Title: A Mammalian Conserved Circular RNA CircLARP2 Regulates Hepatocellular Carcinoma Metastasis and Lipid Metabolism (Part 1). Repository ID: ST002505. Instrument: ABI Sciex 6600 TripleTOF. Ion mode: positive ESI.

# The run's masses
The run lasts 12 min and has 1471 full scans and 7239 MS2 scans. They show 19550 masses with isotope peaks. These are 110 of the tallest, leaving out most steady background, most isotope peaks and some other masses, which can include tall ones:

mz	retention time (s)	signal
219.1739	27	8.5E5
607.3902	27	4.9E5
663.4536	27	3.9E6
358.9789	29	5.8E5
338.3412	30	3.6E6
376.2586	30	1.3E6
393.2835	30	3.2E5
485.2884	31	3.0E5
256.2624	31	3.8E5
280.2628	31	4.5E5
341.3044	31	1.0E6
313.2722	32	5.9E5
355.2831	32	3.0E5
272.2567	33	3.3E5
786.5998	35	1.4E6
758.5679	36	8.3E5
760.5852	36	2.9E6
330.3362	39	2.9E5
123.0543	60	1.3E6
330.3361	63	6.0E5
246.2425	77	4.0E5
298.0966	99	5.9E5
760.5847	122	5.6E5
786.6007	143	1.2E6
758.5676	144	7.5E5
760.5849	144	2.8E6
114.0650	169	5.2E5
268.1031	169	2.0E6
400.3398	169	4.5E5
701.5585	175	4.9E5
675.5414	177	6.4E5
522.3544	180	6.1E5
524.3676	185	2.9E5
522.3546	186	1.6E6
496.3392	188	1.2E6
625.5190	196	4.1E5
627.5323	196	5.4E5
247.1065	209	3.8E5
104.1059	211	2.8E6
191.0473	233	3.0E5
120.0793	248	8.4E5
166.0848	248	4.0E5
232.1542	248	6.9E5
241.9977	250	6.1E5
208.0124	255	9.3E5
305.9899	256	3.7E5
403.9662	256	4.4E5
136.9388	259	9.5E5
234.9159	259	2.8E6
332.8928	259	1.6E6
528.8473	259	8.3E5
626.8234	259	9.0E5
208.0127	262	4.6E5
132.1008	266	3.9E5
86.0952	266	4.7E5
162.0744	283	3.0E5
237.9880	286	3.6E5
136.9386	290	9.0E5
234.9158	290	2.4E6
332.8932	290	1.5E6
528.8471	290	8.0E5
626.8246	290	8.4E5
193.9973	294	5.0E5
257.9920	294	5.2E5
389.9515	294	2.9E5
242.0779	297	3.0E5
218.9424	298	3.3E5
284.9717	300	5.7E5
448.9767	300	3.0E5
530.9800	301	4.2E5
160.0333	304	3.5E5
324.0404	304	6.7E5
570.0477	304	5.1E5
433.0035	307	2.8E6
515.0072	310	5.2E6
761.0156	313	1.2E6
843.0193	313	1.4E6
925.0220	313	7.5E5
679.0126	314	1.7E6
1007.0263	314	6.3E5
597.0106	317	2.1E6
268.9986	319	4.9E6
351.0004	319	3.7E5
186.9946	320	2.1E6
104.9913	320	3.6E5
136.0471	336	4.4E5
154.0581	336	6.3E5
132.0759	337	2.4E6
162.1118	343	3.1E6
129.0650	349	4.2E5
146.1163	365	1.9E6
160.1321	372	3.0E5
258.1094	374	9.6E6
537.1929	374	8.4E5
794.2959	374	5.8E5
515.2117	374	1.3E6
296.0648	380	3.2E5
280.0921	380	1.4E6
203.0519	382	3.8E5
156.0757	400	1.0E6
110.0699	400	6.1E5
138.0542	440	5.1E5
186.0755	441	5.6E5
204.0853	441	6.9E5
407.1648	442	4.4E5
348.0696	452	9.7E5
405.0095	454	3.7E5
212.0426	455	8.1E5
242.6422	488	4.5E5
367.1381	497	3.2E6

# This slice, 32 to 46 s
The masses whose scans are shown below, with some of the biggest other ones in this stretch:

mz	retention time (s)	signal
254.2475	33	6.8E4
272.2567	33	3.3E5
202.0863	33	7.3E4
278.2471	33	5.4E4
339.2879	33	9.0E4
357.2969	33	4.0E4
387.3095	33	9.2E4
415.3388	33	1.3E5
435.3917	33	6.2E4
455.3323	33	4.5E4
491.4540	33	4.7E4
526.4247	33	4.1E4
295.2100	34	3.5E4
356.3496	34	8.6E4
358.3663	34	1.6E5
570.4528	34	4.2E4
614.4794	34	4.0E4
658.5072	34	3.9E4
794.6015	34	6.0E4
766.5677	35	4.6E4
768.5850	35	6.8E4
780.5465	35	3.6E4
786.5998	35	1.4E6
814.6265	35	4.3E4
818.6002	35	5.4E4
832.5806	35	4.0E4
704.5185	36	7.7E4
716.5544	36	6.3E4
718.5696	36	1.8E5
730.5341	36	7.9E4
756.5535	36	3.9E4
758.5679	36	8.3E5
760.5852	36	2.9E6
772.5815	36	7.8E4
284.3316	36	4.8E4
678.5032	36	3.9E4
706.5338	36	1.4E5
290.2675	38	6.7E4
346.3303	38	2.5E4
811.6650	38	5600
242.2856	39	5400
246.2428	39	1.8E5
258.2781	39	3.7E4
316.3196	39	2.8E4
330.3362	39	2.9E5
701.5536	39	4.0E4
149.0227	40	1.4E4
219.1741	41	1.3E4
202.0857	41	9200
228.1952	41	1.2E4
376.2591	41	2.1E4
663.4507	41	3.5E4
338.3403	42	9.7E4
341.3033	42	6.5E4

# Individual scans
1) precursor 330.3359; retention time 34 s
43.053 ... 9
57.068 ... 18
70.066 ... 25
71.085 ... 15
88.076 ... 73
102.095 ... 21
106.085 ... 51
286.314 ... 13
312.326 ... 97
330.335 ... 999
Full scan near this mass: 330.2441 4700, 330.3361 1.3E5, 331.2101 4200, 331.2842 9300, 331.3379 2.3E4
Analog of Lauryldiethanolamine (CCCCCCCCCCCCN(CCO)CCO); mass difference +56.0626, +C4H8. That gives C20H43NO2 ([M+H]+). Most simply C4H8 more (longer chain), position undetermined. The scaffold is a hypothesis.
Annotated peaks:
330.335 precursor
312.326 C20H42NO+ (H2O lost)
106.085 C4H12NO2+
88.076 C4H10NO+
71.085 C5H11+
70.066 C4H8N+

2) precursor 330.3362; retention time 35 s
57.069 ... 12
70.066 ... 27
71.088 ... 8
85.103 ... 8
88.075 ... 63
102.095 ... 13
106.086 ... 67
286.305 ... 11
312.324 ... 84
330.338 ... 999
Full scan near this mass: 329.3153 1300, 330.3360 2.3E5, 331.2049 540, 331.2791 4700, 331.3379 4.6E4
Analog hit: Lauryldiethanolamine | CCCCCCCCCCCCN(CCO)CCO | [M+H]+ | delta +56.0626 | +C4H8. That gives C20H43NO2 ([M+H]+). Likely change: C4H8 more (longer chain). The formula is firmer than the structure.
Annotated peaks:
330.338 precursor
312.324 C20H42NO+ (H2O lost)
106.086 C4H12NO2+
88.075 C4H10NO+
70.066 C4H8N+
57.069 C4H9+

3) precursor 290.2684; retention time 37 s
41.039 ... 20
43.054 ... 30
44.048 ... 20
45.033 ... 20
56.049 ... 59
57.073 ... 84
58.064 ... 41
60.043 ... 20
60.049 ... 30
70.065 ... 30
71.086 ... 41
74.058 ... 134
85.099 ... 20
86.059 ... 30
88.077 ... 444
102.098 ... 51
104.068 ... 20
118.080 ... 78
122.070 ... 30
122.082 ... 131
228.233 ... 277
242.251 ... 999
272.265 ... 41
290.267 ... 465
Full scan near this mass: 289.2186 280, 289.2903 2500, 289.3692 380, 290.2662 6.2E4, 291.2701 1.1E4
Ion formula C16H36NO3+; adduct and structure open. This scan alone may not settle the call. Some main peaks are unassigned, so the spectrum may be mixed.

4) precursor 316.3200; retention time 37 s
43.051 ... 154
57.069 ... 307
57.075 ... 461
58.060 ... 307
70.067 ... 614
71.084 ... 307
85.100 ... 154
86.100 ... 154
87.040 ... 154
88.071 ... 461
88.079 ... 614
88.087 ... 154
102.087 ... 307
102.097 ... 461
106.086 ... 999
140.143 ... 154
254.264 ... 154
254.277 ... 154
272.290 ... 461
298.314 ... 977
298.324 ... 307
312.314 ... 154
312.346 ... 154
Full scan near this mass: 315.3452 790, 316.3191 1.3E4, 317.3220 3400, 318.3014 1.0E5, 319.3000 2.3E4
Fragments with one fitting formula: 106.086 C4H12NO2+, 88.087 C3H10N3+, 85.100 C6H13+, 71.084 C5H11+, 57.069 C4H9+.

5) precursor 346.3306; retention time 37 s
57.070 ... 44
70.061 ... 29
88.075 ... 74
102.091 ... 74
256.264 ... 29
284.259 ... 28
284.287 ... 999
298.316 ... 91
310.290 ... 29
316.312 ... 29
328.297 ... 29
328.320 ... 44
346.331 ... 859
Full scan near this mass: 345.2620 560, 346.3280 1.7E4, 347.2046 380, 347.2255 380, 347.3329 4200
Ion formula C20H44NO3+; adduct and structure open. This scan alone may not settle the call. Some main peaks are unassigned, so the spectrum may be mixed.

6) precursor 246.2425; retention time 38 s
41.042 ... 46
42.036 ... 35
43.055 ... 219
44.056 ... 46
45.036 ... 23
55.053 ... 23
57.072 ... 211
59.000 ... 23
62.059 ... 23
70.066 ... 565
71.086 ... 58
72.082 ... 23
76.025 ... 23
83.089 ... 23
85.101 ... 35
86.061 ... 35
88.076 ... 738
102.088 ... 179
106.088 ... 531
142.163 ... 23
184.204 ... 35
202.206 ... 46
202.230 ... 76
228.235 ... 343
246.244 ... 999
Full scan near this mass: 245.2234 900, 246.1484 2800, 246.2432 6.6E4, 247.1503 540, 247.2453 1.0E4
Tentative composition C14H32NO2+. This spectrum alone may not be enough to confirm it. Confidence 0.79.
Annotated peaks:
246.244 precursor
85.101 C6H13+
71.086 C5H11+
43.055 C3H7+

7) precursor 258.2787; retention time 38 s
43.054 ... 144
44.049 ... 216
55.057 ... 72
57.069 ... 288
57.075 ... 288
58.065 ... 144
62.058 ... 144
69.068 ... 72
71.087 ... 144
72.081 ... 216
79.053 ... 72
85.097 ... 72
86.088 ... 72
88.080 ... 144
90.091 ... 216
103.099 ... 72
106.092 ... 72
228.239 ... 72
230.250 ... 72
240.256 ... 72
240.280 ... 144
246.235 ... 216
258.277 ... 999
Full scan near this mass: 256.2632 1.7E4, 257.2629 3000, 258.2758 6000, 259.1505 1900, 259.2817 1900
Tentative composition C16H36NO+. Confidence 0.75.
Annotated peaks:
258.277 precursor
230.250 C14H32NO+ (C2H4 lost)
90.091 C4H12NO+
72.081 C4H10N+
71.087 C5H11+
58.065 C3H8N+
57.069 C4H9+
44.049 C2H6N+
43.054 C3H7+

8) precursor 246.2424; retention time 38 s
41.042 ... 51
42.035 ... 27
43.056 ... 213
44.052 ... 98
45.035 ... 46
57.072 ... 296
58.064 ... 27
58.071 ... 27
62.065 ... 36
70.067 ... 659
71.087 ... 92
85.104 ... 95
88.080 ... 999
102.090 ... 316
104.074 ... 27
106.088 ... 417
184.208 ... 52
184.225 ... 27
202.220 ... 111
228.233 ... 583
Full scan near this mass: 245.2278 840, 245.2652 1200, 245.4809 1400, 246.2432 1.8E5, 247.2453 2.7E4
Mass differences fit H2O to 228.233. Fragments with one fitting formula: 71.087 C5H11+.

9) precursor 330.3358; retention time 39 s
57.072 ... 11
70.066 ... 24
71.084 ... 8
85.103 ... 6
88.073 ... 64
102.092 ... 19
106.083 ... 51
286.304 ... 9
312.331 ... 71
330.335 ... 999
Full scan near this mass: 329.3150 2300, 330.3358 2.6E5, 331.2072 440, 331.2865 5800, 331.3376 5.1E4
Tentative composition C20H44NO2+. This spectrum alone may not be enough to confirm it.

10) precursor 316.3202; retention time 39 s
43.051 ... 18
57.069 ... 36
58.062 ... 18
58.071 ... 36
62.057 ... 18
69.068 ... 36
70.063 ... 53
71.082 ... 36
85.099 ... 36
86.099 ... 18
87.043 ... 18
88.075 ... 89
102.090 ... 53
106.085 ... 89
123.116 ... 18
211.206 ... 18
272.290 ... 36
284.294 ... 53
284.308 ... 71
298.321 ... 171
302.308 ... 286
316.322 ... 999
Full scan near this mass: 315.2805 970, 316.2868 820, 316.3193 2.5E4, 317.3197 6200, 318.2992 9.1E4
Tentative composition C19H42NO2+. This scan alone may not settle the call.

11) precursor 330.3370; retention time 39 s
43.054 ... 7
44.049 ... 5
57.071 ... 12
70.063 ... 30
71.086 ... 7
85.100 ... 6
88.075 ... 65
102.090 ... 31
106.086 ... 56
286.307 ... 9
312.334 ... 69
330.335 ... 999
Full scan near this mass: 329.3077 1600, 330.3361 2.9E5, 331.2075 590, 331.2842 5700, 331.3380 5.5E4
Ion formula C20H44NO2+; adduct and structure open. Confidence 1.00.
Annotated peaks:
330.335 precursor
85.100 C6H13+
71.086 C5H11+
57.071 C4H9+
43.054 C3H7+

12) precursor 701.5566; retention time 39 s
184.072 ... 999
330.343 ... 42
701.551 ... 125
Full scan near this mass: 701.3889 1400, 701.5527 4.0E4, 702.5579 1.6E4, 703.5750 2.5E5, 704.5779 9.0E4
Ion C39H78N2O6P+, likely [M+H]+ of C39H77N2O6P; structure open. Confidence 0.95. Class: Sphingolipids.
Annotated peaks:
701.551 precursor
184.072 C5H15NO4P+

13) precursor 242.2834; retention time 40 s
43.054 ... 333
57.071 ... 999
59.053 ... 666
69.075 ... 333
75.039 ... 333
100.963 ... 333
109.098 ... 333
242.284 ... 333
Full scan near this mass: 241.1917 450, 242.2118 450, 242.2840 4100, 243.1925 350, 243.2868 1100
Ion formula C16H36N+; adduct and structure open. Some main peaks are unassigned, so the spectrum may be mixed.

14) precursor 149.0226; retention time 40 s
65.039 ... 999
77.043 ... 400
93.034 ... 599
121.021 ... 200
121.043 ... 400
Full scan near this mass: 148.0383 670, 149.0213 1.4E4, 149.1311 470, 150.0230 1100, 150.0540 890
Ion formula C8H5O3+; adduct and structure open. Confidence 1.00.
Annotated peaks:
93.034 C6H5O+ (C2O2 lost)
65.039 C5H5+ (C3O3 lost)

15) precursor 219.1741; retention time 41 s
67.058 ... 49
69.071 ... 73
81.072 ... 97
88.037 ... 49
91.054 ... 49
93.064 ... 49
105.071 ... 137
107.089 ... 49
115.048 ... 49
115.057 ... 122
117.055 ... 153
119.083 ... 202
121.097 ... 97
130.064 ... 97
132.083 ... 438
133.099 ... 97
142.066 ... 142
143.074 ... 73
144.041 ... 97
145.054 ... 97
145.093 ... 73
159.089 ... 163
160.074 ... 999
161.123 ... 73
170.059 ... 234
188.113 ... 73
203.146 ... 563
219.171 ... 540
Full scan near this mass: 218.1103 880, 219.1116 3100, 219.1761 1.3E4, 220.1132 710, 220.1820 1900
Fragments with one fitting formula: 69.071 C5H9+.

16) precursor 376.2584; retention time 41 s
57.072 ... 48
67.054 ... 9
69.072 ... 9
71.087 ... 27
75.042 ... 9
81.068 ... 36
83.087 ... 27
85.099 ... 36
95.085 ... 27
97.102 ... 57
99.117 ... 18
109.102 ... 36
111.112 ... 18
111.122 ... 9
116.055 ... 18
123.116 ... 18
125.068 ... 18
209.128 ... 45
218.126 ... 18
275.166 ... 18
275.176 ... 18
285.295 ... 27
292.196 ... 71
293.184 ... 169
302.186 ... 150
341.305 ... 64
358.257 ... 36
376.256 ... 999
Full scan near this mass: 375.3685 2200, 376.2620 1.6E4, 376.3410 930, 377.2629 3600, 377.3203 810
[M+H]+ of C21H33N3O3, probably CC(C)(C)C(=O)Nc1cc(NC(=O)C(C)(C)C)cc(NC(=O)C(C)(C)C)c1. This scan alone may not settle the call. Confidence 0.72.
Annotated peaks:
376.256 precursor
302.186 C17H24N3O2+ (C4H10O lost)
293.184 C16H25N2O3+ (C5H9N lost)
275.176 C16H23N2O2+
209.128 C11H17N2O2+
123.116 C9H15+
109.102 C8H13+
99.117 C7H15+
97.102 C7H13+
95.085 C7H11+
67.054 C5H7+
Possible structures for C21H33N3O3 [M+H]+ (probability):
CC(C)(C)C(=O)Nc1cc(NC(=O)C(C)(C)C)cc(NC(=O)C(C)(C)C)c1, p=0.72
not listed, p=0.28

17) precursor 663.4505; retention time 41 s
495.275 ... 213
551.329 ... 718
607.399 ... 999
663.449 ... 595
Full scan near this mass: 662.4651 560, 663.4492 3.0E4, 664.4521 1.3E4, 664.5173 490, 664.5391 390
Tentatively Tris(2,4-di-tert-butylphenyl)phosphate, CC(C)(C)c1ccc(OP(=O)(Oc2ccc(C(C)(C)C)cc2C(C)(C)C)Oc2ccc(C(C)(C)C)cc2C(C)(C)C)c(C(C)(C)C)c1 (C42H63O4P, [M+H]+).

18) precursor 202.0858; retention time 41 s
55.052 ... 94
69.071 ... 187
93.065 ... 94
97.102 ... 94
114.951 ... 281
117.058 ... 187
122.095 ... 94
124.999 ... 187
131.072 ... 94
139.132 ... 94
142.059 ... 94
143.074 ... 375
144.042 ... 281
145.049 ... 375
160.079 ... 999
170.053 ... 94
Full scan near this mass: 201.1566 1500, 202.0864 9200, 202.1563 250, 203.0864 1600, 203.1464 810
Tentative composition C12H12NO2+. This scan alone may not settle the call. Some main peaks are unassigned, so the spectrum may be mixed.

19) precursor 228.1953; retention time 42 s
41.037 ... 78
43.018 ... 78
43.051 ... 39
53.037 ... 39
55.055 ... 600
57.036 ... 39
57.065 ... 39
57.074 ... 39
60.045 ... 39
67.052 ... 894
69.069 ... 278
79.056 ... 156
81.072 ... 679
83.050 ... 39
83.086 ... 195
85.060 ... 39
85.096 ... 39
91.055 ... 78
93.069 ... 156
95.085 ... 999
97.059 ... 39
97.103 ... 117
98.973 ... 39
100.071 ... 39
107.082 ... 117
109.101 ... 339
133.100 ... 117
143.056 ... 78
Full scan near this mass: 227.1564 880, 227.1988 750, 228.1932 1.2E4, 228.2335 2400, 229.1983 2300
Ion formula C13H26NO2+; adduct and structure open. Confidence 1.00.
Annotated peaks:
133.100 C10H13+
109.101 C8H13+
95.085 C7H11+
93.069 C7H9+
91.055 C7H7+
83.086 C6H11+
69.069 C5H9+
55.055 C4H7+
43.018 C2H3O+
41.037 C3H5+

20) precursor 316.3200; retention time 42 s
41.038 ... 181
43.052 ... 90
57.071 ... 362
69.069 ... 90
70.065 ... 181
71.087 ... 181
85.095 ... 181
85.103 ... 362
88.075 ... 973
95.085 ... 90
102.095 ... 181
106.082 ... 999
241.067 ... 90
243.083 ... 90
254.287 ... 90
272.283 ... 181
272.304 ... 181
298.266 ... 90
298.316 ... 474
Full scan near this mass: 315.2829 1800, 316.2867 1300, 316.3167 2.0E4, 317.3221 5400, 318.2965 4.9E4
Fragments with one fitting formula: 88.075 C4H10NO+, 71.087 C5H11+, 70.065 C4H8N+, 69.069 C5H9+, 57.071 C4H9+, 41.038 C3H5+. Possible markers: 70.065 (proline immonium).

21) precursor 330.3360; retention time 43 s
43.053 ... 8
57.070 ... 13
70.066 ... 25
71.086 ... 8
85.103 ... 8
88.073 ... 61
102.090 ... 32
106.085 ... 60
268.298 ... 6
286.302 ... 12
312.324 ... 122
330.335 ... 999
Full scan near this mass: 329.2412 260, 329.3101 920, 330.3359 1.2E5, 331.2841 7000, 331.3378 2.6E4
Ion formula C20H44NO2+; adduct and structure open. Confidence 1.00.
Annotated peaks:
330.335 precursor
312.324 C20H42NO+ (H2O lost)
268.298 C18H38N+ (C2H6O2 lost)
71.086 C5H11+
57.070 C4H9+

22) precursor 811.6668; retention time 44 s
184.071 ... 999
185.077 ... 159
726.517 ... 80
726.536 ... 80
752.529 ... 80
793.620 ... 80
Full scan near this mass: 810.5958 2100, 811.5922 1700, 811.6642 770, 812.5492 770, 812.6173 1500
Ion formula C47H92N2O6P+; adduct and structure open. The spectrum may be mixed.

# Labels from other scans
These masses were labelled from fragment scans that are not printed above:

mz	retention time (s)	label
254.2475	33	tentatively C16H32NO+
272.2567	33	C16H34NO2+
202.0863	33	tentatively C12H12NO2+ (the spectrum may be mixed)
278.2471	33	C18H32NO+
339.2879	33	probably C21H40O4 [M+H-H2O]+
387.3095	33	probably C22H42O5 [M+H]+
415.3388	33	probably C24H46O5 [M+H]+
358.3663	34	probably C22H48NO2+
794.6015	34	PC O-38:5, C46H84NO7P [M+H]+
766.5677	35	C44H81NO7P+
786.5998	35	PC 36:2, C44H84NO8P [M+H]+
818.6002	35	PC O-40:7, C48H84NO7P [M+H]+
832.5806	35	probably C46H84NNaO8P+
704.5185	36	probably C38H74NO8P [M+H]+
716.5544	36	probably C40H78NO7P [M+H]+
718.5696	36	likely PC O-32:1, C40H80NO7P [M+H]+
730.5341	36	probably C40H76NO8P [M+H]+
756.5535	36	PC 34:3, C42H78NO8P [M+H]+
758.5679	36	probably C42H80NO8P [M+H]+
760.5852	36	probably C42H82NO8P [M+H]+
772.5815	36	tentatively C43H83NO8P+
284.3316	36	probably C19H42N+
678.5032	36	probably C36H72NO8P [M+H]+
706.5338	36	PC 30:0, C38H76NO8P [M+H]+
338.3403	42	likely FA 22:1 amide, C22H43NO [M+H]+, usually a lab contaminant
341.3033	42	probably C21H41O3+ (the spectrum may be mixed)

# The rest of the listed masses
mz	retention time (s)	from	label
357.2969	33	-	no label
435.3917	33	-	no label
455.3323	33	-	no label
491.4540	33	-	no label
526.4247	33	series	probably a PEG-type polymer or detergent, in a series 44.026 Da apart in neutral mass
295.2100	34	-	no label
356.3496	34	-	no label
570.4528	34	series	probably a PEG-type polymer or detergent, in a series 44.026 Da apart in neutral mass
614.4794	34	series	probably a PEG-type polymer or detergent, in a series 44.026 Da apart in neutral mass
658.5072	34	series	probably a PEG-type polymer or detergent, in a series 44.026 Da apart in neutral mass
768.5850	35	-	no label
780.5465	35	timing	probably [M+Na]+ of the molecule that gives 758.5679 (C42H80NO8P)
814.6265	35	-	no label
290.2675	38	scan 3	probably C16H36NO3+ (the spectrum may be mixed)
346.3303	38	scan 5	probably C20H44NO3+ (the spectrum may be mixed)
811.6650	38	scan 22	probably C47H92N2O6P+ (the spectrum may be mixed)
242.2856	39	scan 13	probably C16H36N+ (the spectrum may be mixed)
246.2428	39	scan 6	tentatively C14H32NO2+
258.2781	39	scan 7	tentatively C16H36NO+
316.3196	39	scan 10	tentatively C19H42NO2+
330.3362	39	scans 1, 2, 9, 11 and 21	probably C20H43NO2 [M+H]+
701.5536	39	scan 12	probably C39H77N2O6P [M+H]+
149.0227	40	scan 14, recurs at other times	C8H5O3+ (perhaps background, or a peak's tail)
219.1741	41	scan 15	no label
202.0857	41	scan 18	tentatively C12H12NO2+ (the spectrum may be mixed)
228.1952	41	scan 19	C13H26NO2+
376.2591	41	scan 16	likely CC(C)(C)C(=O)Nc1cc(NC(=O)C(C)(C)C)cc(NC(=O)C(C)(C)C)c1, C21H33N3O3 [M+H]+, usually a lab contaminant
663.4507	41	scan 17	tentatively Tris(2,4-di-tert-butylphenyl)phosphate, C42H63O4P [M+H]+, usually a lab contaminant

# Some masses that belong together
- At 36 s, 2 masses probably come from one molecule, C42H80NO8P: 758.5679 [M+H]+ and 780.5465 [M+Na]+.